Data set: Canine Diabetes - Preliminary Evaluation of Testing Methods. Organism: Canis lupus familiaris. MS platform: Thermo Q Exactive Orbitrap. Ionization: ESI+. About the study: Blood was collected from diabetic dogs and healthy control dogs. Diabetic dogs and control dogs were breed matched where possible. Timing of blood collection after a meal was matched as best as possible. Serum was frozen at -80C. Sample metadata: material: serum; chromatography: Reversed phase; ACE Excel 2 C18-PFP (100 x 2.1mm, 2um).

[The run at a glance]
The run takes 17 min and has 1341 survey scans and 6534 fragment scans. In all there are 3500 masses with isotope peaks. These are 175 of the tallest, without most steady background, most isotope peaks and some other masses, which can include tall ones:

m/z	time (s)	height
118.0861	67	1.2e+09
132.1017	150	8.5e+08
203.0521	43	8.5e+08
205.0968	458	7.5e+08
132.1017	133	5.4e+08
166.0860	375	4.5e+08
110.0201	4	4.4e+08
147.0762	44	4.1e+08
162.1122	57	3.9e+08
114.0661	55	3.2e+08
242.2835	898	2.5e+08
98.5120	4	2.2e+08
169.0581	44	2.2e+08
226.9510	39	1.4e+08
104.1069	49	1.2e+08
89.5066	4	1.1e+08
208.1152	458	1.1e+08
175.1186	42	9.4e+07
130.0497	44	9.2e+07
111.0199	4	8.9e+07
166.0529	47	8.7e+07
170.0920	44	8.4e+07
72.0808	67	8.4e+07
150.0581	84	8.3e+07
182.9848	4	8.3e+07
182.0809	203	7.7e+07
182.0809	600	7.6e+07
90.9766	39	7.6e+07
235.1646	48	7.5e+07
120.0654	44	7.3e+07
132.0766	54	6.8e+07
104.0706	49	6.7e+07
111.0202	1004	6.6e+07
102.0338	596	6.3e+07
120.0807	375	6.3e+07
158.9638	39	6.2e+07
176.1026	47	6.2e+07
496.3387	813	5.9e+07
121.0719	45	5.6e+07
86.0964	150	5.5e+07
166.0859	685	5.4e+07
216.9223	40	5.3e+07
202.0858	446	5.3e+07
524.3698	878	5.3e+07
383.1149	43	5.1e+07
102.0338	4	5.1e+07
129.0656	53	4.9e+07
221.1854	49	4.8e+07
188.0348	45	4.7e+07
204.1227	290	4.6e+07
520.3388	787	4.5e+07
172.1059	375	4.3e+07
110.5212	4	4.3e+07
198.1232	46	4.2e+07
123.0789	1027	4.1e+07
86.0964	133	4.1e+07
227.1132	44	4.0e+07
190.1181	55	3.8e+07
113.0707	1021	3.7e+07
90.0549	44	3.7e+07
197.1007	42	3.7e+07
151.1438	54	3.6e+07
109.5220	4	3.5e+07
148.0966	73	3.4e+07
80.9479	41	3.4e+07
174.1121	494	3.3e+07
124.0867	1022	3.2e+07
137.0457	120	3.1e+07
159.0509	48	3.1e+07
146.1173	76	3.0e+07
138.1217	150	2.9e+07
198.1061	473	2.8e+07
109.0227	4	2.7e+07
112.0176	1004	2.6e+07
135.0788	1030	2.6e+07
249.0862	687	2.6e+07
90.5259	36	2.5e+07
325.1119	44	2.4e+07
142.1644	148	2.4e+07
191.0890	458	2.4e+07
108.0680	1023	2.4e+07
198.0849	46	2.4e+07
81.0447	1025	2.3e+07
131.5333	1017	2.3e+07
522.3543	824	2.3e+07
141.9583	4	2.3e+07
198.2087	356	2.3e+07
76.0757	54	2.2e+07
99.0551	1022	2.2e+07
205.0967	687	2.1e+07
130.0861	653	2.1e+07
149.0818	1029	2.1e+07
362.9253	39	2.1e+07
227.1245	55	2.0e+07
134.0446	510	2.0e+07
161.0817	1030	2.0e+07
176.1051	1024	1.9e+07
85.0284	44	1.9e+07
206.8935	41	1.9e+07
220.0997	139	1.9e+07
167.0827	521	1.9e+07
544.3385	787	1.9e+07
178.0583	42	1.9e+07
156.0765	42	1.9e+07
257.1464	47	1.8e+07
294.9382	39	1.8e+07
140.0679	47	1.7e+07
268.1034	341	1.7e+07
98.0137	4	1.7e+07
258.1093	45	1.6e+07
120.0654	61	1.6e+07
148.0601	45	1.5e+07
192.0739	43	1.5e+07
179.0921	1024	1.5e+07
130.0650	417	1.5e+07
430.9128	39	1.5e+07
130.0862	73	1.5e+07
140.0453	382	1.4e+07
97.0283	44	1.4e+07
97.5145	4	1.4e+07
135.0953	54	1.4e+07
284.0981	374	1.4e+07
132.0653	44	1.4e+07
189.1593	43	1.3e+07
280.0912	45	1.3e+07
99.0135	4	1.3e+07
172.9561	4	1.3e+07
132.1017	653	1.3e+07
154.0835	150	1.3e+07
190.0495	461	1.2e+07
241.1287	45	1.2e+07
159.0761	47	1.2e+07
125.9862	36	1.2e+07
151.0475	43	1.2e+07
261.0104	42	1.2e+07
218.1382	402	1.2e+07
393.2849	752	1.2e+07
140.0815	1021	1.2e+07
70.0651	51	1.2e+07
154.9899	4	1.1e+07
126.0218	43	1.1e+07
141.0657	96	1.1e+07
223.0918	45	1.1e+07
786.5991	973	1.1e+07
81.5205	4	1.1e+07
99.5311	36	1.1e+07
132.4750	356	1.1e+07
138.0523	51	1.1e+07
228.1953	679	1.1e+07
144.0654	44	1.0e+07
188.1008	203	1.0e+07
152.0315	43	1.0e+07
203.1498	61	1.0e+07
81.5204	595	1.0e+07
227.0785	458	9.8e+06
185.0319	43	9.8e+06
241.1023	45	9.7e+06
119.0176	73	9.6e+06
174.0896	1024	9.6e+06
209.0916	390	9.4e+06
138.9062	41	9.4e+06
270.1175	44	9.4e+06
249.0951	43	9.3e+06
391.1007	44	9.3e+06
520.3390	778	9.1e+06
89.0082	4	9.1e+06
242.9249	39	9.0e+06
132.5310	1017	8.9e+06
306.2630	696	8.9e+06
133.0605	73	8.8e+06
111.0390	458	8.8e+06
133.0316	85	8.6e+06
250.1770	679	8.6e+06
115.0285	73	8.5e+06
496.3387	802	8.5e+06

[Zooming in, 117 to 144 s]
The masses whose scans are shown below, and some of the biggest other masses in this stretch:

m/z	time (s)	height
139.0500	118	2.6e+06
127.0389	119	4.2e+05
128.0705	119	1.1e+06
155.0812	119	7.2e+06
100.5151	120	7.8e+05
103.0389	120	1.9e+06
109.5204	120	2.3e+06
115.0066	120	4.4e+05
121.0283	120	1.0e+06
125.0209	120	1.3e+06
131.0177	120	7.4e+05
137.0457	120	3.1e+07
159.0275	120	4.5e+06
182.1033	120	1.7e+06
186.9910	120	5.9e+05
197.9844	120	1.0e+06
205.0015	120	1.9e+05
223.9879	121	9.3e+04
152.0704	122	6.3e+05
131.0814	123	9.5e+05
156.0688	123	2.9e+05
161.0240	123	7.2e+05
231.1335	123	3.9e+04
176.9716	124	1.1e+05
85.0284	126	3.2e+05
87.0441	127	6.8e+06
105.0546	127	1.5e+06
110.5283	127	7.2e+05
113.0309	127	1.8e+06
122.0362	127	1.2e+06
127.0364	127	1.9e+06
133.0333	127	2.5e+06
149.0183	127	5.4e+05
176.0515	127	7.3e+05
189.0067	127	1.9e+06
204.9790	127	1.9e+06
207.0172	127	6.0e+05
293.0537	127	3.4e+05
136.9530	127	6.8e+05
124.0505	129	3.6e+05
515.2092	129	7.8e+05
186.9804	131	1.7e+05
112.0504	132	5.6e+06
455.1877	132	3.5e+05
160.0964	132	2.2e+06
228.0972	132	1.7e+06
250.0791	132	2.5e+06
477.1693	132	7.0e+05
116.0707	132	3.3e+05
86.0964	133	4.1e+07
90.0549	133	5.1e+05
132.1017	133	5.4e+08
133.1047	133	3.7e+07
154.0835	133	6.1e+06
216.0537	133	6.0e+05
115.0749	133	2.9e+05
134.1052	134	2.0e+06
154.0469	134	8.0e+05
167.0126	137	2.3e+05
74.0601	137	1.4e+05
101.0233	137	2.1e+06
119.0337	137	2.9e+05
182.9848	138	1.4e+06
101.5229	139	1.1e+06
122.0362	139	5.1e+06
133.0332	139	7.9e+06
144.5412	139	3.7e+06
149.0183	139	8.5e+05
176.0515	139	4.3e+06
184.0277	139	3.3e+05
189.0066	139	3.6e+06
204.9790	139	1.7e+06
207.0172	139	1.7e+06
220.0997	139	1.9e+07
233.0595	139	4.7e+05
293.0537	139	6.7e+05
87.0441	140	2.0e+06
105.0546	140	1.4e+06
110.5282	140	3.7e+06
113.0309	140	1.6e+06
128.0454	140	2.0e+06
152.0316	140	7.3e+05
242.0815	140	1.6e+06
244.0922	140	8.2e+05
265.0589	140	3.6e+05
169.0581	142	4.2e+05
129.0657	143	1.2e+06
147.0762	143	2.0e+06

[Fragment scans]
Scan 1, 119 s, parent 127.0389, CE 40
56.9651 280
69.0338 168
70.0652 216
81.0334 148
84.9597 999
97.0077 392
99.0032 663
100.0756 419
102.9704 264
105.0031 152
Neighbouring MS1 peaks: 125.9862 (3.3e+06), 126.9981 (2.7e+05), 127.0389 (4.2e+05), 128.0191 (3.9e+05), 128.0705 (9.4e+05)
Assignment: Not annotated. The spectrum may be mixed.

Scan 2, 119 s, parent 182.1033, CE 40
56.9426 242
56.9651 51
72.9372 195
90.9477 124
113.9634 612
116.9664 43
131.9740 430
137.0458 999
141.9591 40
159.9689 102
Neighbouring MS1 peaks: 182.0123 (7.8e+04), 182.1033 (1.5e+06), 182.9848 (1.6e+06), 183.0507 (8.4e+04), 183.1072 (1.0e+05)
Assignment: Mass differences fit C2H7N to 137.0458.

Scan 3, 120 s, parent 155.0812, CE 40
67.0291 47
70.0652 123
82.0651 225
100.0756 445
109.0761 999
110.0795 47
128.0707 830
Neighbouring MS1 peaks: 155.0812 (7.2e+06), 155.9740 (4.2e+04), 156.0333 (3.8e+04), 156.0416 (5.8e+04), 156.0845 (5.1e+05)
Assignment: [M+H]+ of C7H10N2O2, probably 1-(cyanomethyl)pyrrolidine-2-carboxylic acid, N#CCN1CCCC1C(=O)O. Confidence 0.72. Likely class: Carboxylic acids and derivatives.
Peak formulas, by exact mass:
  m/z 67.0291 C3H3N2+
  m/z 70.0652 C4H8N+ pyrrolinium (proline/pyrrolidine immonium)
  m/z 82.0651 C5H8N+
  m/z 100.0756 C5H10NO+
  m/z 109.0761 C6H9N2+
  m/z 128.0707 C6H10NO2+
Structure candidates for C7H10N2O2 [M+H]+, most likely first:
  1-(cyanomethyl)pyrrolidine-2-carboxylic acid, N#CCN1CCCC1C(=O)O, p=0.72
  something else, p=0.28

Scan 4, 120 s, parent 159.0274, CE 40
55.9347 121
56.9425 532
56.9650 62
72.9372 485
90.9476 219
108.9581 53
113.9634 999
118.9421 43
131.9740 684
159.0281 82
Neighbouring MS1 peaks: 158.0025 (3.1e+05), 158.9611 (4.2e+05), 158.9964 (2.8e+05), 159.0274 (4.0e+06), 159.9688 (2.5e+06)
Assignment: Reads as inorganic or metal-containing ion. Confidence 0.80.

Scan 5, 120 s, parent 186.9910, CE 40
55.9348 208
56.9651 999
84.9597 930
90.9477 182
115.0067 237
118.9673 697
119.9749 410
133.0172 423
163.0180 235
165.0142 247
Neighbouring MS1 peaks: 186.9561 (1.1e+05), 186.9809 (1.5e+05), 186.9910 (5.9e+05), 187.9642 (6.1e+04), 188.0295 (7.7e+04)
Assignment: Reads as inorganic or metal-containing ion. Confidence 0.80.

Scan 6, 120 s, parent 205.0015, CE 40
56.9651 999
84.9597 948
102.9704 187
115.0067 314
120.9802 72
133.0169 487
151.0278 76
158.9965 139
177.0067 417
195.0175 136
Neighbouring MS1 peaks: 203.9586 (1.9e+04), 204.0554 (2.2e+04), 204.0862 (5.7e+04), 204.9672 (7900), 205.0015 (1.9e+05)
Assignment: Reads as calcium adduct ion (CaC5H9O6+). Confidence 0.82.

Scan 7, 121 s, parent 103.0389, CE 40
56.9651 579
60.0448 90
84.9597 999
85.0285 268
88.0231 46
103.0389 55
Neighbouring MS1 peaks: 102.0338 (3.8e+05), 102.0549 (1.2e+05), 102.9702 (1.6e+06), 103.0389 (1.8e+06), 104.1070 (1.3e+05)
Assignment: Ion formula C4H7O3+; adduct and structure open. Another ion of the same compound would help confirm this. Much of the strong signal is not assigned to this ion. The spectrum may be mixed.

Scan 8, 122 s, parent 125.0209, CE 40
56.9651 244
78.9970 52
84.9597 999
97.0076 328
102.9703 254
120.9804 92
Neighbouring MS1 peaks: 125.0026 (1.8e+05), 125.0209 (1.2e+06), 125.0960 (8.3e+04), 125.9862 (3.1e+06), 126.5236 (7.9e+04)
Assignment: Reads as inorganic or metal-containing ion. Confidence 0.80.

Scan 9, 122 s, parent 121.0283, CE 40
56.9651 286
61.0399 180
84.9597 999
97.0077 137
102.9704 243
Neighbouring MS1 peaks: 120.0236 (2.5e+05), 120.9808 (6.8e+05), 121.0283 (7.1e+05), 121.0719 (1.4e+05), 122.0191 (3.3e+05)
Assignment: Reads as calcium adduct ion (CaCH9N2O2+). Confidence 0.88. The spectrum may be mixed.

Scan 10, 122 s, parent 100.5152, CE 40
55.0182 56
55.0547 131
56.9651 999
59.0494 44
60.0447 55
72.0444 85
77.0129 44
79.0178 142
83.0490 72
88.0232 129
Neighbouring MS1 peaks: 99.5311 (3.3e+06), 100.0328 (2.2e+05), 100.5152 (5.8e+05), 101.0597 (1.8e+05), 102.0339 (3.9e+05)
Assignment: Unknown. The spectrum may be mixed.

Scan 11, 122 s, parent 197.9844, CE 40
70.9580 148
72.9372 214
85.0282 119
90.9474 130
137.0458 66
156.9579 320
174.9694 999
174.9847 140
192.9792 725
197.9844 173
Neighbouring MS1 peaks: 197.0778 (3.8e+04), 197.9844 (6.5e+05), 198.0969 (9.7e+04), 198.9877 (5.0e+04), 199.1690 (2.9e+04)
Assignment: Reads as inorganic or metal-containing ion. Confidence 0.80.

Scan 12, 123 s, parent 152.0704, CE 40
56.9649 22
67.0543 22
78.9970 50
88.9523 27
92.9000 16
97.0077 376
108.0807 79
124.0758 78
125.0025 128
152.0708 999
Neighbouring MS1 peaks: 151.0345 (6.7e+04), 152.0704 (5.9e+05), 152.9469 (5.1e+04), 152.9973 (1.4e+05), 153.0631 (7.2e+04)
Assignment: Ion formula C8H10NO2+; adduct and structure open.

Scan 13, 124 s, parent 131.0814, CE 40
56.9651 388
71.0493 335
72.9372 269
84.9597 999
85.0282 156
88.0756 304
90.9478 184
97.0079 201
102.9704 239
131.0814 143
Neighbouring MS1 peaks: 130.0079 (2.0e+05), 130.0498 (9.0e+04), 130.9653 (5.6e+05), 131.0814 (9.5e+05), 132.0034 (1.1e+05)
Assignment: Ion formula C5H11N2O2+; adduct and structure open. A better scan would help confirm this. Much of the strong signal is not assigned to this ion.

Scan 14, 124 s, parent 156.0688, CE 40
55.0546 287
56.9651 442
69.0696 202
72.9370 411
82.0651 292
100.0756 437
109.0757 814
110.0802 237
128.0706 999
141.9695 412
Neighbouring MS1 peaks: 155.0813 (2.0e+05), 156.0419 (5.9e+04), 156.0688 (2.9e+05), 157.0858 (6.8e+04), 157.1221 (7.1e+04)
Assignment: Unassigned.

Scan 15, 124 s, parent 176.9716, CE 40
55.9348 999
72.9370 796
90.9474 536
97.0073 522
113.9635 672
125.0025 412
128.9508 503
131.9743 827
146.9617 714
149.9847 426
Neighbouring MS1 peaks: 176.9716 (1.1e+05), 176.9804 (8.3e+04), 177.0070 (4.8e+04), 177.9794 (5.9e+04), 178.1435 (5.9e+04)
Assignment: Reads as inorganic or metal-containing ion. Confidence 0.80. The spectrum may be mixed.

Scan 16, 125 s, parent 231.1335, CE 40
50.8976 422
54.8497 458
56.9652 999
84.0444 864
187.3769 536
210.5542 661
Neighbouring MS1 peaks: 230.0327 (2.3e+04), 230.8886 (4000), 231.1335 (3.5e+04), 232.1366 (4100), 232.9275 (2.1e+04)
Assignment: Tentative composition C10H19N2O4+. A better scan would help confirm this. Much of the strong signal is not assigned to this ion.

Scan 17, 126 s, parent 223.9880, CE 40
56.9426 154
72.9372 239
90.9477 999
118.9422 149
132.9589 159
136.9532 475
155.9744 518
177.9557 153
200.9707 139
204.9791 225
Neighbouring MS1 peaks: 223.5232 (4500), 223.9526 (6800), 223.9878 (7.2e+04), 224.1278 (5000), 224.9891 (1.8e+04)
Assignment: Reads as inorganic or metal-containing ion. Confidence 0.80.

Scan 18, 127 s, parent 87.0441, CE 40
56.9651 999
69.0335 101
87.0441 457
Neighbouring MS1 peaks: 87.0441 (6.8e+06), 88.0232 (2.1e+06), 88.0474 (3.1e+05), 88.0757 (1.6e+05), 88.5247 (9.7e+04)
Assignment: Tentative composition C4H7O2+. Another ion of the same compound would help confirm this. Much of the strong signal is not assigned to this ion.

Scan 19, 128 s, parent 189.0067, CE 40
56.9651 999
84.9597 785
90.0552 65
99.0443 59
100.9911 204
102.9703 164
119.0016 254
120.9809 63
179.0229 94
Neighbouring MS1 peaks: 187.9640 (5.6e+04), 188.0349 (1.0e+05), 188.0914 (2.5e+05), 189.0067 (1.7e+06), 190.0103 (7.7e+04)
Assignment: Reads as calcium adduct ion (CaC5H9O5+). Confidence 0.97.

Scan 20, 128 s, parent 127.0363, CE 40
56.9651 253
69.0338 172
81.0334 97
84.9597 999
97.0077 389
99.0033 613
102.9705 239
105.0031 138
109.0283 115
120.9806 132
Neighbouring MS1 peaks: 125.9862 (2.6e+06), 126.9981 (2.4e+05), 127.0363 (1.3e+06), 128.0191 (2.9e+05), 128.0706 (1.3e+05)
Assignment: Ion formula C4H8NaO3+; adduct and structure open. Another ion of the same compound would help confirm this. Much of the strong signal is not assigned to this ion.

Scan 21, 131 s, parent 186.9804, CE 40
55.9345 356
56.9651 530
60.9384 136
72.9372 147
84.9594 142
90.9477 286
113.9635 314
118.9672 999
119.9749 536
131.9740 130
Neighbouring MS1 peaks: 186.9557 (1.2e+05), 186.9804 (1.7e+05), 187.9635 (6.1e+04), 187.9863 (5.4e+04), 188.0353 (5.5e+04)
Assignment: Reads as inorganic or metal-containing ion. Confidence 0.80.

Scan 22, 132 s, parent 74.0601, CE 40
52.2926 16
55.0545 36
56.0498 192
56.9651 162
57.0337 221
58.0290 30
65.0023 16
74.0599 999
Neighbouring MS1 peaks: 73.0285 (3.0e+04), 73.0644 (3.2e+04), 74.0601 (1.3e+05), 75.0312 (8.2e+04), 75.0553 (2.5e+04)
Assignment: C3H8NO+; most likely C3H7NO as [M+H]+. No structure assigned. Confidence 0.98.
Peak formulas, by exact mass:
  m/z 56.0498 C3H6N+
  m/z 57.0337 C3H5O+
  m/z 58.0290 C2H4NO+
  m/z 74.0599 precursor
Structure candidates for C3H7NO [M+H]+, most likely first:
  Aminoacetone, CC(=O)CN, p=0.43
  Propanamide, CCC(N)=O, p=0.04
  3-Aminopropanal, NCCC=O, p=0.03
  something else, p=0.50

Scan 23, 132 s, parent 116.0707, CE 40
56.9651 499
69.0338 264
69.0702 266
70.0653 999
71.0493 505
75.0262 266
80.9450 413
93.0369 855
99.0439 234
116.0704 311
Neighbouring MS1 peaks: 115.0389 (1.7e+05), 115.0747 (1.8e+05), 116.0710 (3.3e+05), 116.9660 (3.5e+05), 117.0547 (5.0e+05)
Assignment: Tentative composition C5H10NO2+.

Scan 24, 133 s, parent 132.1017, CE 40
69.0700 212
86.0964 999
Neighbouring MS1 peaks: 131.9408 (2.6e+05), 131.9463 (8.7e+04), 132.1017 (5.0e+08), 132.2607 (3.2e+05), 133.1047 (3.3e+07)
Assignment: Likely Isoleucine, CCC(C)C(N)C(=O)O or a close isomer (C6H13NO2, [M+H]+). Confidence 0.83. Likely class: Carboxylic acids and derivatives.
Peak formulas, by exact mass:
  m/z 69.0700 C5H9+
  m/z 86.0964 C5H12N+

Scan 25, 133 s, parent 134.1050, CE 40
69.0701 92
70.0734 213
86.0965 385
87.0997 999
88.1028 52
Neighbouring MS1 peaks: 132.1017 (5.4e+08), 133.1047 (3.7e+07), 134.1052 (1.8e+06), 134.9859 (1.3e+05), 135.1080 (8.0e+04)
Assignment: Not annotated.

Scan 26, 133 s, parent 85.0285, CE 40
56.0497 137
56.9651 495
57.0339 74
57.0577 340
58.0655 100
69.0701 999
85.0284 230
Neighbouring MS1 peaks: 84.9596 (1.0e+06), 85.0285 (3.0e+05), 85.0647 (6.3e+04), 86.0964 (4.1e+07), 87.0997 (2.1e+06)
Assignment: Ion formula C4H5O2+; adduct and structure open. A better scan would help confirm this. Much of the strong signal is not assigned to this ion. The spectrum may be mixed.

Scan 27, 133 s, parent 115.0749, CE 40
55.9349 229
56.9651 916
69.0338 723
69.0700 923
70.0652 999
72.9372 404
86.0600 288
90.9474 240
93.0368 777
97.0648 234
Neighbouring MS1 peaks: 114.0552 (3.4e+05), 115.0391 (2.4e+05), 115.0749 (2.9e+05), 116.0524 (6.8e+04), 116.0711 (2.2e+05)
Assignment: Mass differences fit CH2O2 to 69.0700, C2H6O to 69.0338. The spectrum may be mixed.

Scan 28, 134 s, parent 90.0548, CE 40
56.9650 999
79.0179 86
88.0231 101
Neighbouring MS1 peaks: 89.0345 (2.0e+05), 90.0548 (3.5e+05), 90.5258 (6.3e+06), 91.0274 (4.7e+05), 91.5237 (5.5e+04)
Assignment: Tentative composition C3H8NO2+. The call may need more than this one scan. Much of the strong signal is not assigned to this ion. The spectrum may be mixed.

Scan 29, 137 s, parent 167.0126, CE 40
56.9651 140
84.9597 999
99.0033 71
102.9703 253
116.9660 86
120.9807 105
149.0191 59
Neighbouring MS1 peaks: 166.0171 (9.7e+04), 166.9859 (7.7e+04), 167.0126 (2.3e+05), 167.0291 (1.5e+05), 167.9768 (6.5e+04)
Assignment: Reads as calcium adduct ion (CaC5H7N2O2+). Confidence 0.75. The spectrum may be mixed.

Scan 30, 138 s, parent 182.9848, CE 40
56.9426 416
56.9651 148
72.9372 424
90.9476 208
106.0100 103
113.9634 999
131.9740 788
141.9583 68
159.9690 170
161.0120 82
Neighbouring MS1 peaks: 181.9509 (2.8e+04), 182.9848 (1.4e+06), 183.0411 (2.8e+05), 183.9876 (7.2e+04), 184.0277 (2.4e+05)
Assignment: Reads as inorganic or metal-containing ion. Confidence 0.80.

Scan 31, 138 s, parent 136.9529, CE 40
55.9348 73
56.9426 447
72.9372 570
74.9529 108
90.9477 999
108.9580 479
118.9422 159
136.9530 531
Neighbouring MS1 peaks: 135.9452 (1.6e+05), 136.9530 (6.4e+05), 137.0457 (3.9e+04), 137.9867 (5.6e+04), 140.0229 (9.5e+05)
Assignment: Reads as inorganic or metal-containing ion. Confidence 0.80.

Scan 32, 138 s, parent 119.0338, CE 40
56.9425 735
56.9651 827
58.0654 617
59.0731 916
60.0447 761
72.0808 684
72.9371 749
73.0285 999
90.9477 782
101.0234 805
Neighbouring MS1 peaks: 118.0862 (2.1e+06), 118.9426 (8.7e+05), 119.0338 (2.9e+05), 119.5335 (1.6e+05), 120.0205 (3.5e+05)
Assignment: Tentatively Succinic acid, O=C(O)CCC(=O)O (C4H6O4, [M+H]+). The spectrum may be mixed.

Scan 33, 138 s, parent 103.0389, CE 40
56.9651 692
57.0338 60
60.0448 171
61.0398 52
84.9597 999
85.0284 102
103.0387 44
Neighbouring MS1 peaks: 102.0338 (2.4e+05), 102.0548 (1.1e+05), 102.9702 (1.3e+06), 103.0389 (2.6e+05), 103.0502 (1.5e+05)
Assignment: Ion formula C4H7O3+; adduct and structure open. Another ion of the same compound would help confirm this. Much of the strong signal is not assigned to this ion. The spectrum may be mixed.

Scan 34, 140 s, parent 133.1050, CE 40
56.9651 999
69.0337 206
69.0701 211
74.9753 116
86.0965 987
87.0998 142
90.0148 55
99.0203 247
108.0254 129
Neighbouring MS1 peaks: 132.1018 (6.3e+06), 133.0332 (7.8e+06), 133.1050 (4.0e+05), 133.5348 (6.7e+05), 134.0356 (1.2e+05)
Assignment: Ion formula C6H14NO2+; adduct and structure open. What was isolated is the M+1 isotope of that ion. The spectrum may be mixed.

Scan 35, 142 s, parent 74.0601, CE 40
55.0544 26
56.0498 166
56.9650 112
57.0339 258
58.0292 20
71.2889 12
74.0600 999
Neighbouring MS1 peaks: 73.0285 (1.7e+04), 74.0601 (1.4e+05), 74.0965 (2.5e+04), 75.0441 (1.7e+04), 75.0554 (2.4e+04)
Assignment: C3H8NO+; most likely C3H7NO as [M+H]+. No structure assigned. Confidence 0.98.
Peak formulas, by exact mass:
  m/z 56.0498 C3H6N+
  m/z 57.0339 C3H5O+
  m/z 58.0292 C2H4NO+
  m/z 74.0600 precursor
Structure candidates for C3H7NO [M+H]+, most likely first:
  Aminoacetone, CC(=O)CN, p=0.43
  Propanamide, CCC(N)=O, p=0.04
  3-Aminopropanal, NCCC=O, p=0.03
  something else, p=0.50

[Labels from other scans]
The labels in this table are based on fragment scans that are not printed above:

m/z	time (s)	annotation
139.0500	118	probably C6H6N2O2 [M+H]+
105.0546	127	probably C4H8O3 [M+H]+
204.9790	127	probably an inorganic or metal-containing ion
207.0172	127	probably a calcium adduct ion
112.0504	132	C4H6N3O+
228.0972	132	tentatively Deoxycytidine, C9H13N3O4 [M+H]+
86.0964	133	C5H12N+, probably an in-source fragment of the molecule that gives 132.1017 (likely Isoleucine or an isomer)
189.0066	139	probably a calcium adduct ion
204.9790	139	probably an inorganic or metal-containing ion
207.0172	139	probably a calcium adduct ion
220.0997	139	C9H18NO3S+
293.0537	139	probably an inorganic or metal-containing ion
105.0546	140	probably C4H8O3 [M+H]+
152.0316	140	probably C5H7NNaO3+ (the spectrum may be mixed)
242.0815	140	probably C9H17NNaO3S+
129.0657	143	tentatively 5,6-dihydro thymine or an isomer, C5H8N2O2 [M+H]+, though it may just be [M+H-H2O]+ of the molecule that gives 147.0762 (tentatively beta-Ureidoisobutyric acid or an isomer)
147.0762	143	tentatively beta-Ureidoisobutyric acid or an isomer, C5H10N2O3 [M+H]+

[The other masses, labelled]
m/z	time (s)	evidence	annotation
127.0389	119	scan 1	no label
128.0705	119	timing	probably an in-source fragment of the molecule that gives 155.0812 (likely 1-(cyanomethyl)pyrrolidine-2-carboxylic acid)
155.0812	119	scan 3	likely 1-(cyanomethyl)pyrrolidine-2-carboxylic acid, C7H10N2O2 [M+H]+
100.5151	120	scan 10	no label
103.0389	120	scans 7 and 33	probably C4H7O3+ (the spectrum may be mixed)
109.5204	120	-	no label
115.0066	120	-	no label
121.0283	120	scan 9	probably a calcium adduct ion
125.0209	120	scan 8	probably an inorganic or metal-containing ion
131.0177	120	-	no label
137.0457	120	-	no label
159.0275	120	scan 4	probably an inorganic or metal-containing ion
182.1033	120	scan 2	no label
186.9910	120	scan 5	probably an inorganic or metal-containing ion
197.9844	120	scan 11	probably an inorganic or metal-containing ion
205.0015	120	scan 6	probably a calcium adduct ion
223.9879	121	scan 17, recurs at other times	probably an inorganic or metal-containing ion (perhaps background, or a peak's tail)
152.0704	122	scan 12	probably C8H10NO2+
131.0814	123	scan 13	probably C5H11N2O2+ (the spectrum may be mixed)
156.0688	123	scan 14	no label
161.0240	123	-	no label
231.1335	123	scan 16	tentatively C10H19N2O4+ (the spectrum may be mixed)
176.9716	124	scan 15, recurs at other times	probably an inorganic or metal-containing ion (perhaps background, or a peak's tail)
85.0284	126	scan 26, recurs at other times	probably C4H5O2+ (the spectrum may be mixed) (perhaps background, or a peak's tail)
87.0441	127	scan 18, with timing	probably [M+H-H2O]+ of the molecule that gives 105.0546 (C4H8O3)
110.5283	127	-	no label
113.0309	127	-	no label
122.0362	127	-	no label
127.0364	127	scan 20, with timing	probably [M+Na]+ of the molecule that gives 105.0546 (C4H8O3)
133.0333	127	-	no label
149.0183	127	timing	probably [M+2Na-H]+ of the molecule that gives 105.0546 (C4H8O3)
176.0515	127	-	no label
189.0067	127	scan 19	probably a calcium adduct ion
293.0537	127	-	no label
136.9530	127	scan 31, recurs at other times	probably an inorganic or metal-containing ion (perhaps background, or a peak's tail)
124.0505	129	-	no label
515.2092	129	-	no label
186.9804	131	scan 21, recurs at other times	probably an inorganic or metal-containing ion (perhaps background, or a peak's tail)
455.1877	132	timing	probably [2M+H]+ of the molecule that gives 228.0972 (tentatively Deoxycytidine)
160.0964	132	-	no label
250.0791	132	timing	probably [M+Na]+ of the molecule that gives 228.0972 (tentatively Deoxycytidine)
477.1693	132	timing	probably [2M+Na]+ of the molecule that gives 228.0972 (tentatively Deoxycytidine)
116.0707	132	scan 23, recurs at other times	tentatively C5H10NO2+ (perhaps background, or a peak's tail)
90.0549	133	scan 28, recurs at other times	tentatively C3H8NO2+ (the spectrum may be mixed) (perhaps background, or a peak's tail)
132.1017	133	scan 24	likely Isoleucine or an isomer, C6H13NO2 [M+H]+
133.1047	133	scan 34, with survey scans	probably an isotope peak of 132.1017
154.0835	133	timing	probably [M+Na]+ of the molecule that gives 132.1017 (likely Isoleucine or an isomer)
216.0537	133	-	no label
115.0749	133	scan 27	no label
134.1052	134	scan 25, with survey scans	probably an isotope peak of 132.1017
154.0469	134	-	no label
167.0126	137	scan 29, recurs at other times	probably a calcium adduct ion (perhaps background, or a peak's tail)
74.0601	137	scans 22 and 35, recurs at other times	probably C3H7NO [M+H]+ (perhaps background, or a peak's tail)
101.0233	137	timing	probably [M+H-H2O]+ of the molecule that gives 119.0337 (tentatively Succinic acid)
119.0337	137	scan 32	tentatively Succinic acid, C4H6O4 [M+H]+ (the spectrum may be mixed)
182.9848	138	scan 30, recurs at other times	probably an inorganic or metal-containing ion (perhaps background, or a peak's tail)
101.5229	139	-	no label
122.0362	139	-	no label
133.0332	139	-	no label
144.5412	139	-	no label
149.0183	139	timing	probably [M+2Na-H]+ of the molecule that gives 105.0546 (C4H8O3)
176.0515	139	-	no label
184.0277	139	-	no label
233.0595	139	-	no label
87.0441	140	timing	probably [M+H-H2O]+ of the molecule that gives 105.0546 (C4H8O3)
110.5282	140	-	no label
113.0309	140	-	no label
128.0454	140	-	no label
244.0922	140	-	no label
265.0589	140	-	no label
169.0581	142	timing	probably [M+Na]+ of the molecule that gives 147.0762 (tentatively beta-Ureidoisobutyric acid or an isomer)

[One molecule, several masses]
- At 119 s, 2 masses probably come from one molecule, likely 1-(cyanomethyl)pyrrolidine-2-carboxylic acid (C7H10N2O2): 155.0812 [M+H]+ and 128.0705 fragment.
- At 127 s, 4 masses probably come from one molecule, C4H8O3: 105.0546 [M+H]+, 127.0364 [M+Na]+, 87.0441 [M+H-H2O]+ and 149.0183 [M+2Na-H]+.
- At 132 s, 4 masses probably come from one molecule, tentatively Deoxycytidine (C9H13N3O4): 228.0972 [M+H]+, 250.0791 [M+Na]+, 455.1877 [2M+H]+ and 477.1693 [2M+Na]+.
- At 133 s, 3 masses probably come from one molecule, likely Isoleucine or an isomer (C6H13NO2): 132.1017 [M+H]+, 154.0835 [M+Na]+ and 86.0964 fragment.
- At 137 s, 2 masses probably come from one molecule, tentatively Succinic acid (C4H6O4): 119.0337 [M+H]+ and 101.0233 [M+H-H2O]+.
- At 140 s, 3 masses probably come from one molecule, C4H8O3: 105.0546 [M+H]+, 87.0441 [M+H-H2O]+ and 149.0183 [M+2Na-H]+.
- At 143 s, 2 masses probably come from one molecule, tentatively beta-Ureidoisobutyric acid or an isomer (C5H10N2O3): 147.0762 [M+H]+ and 169.0581 [M+Na]+.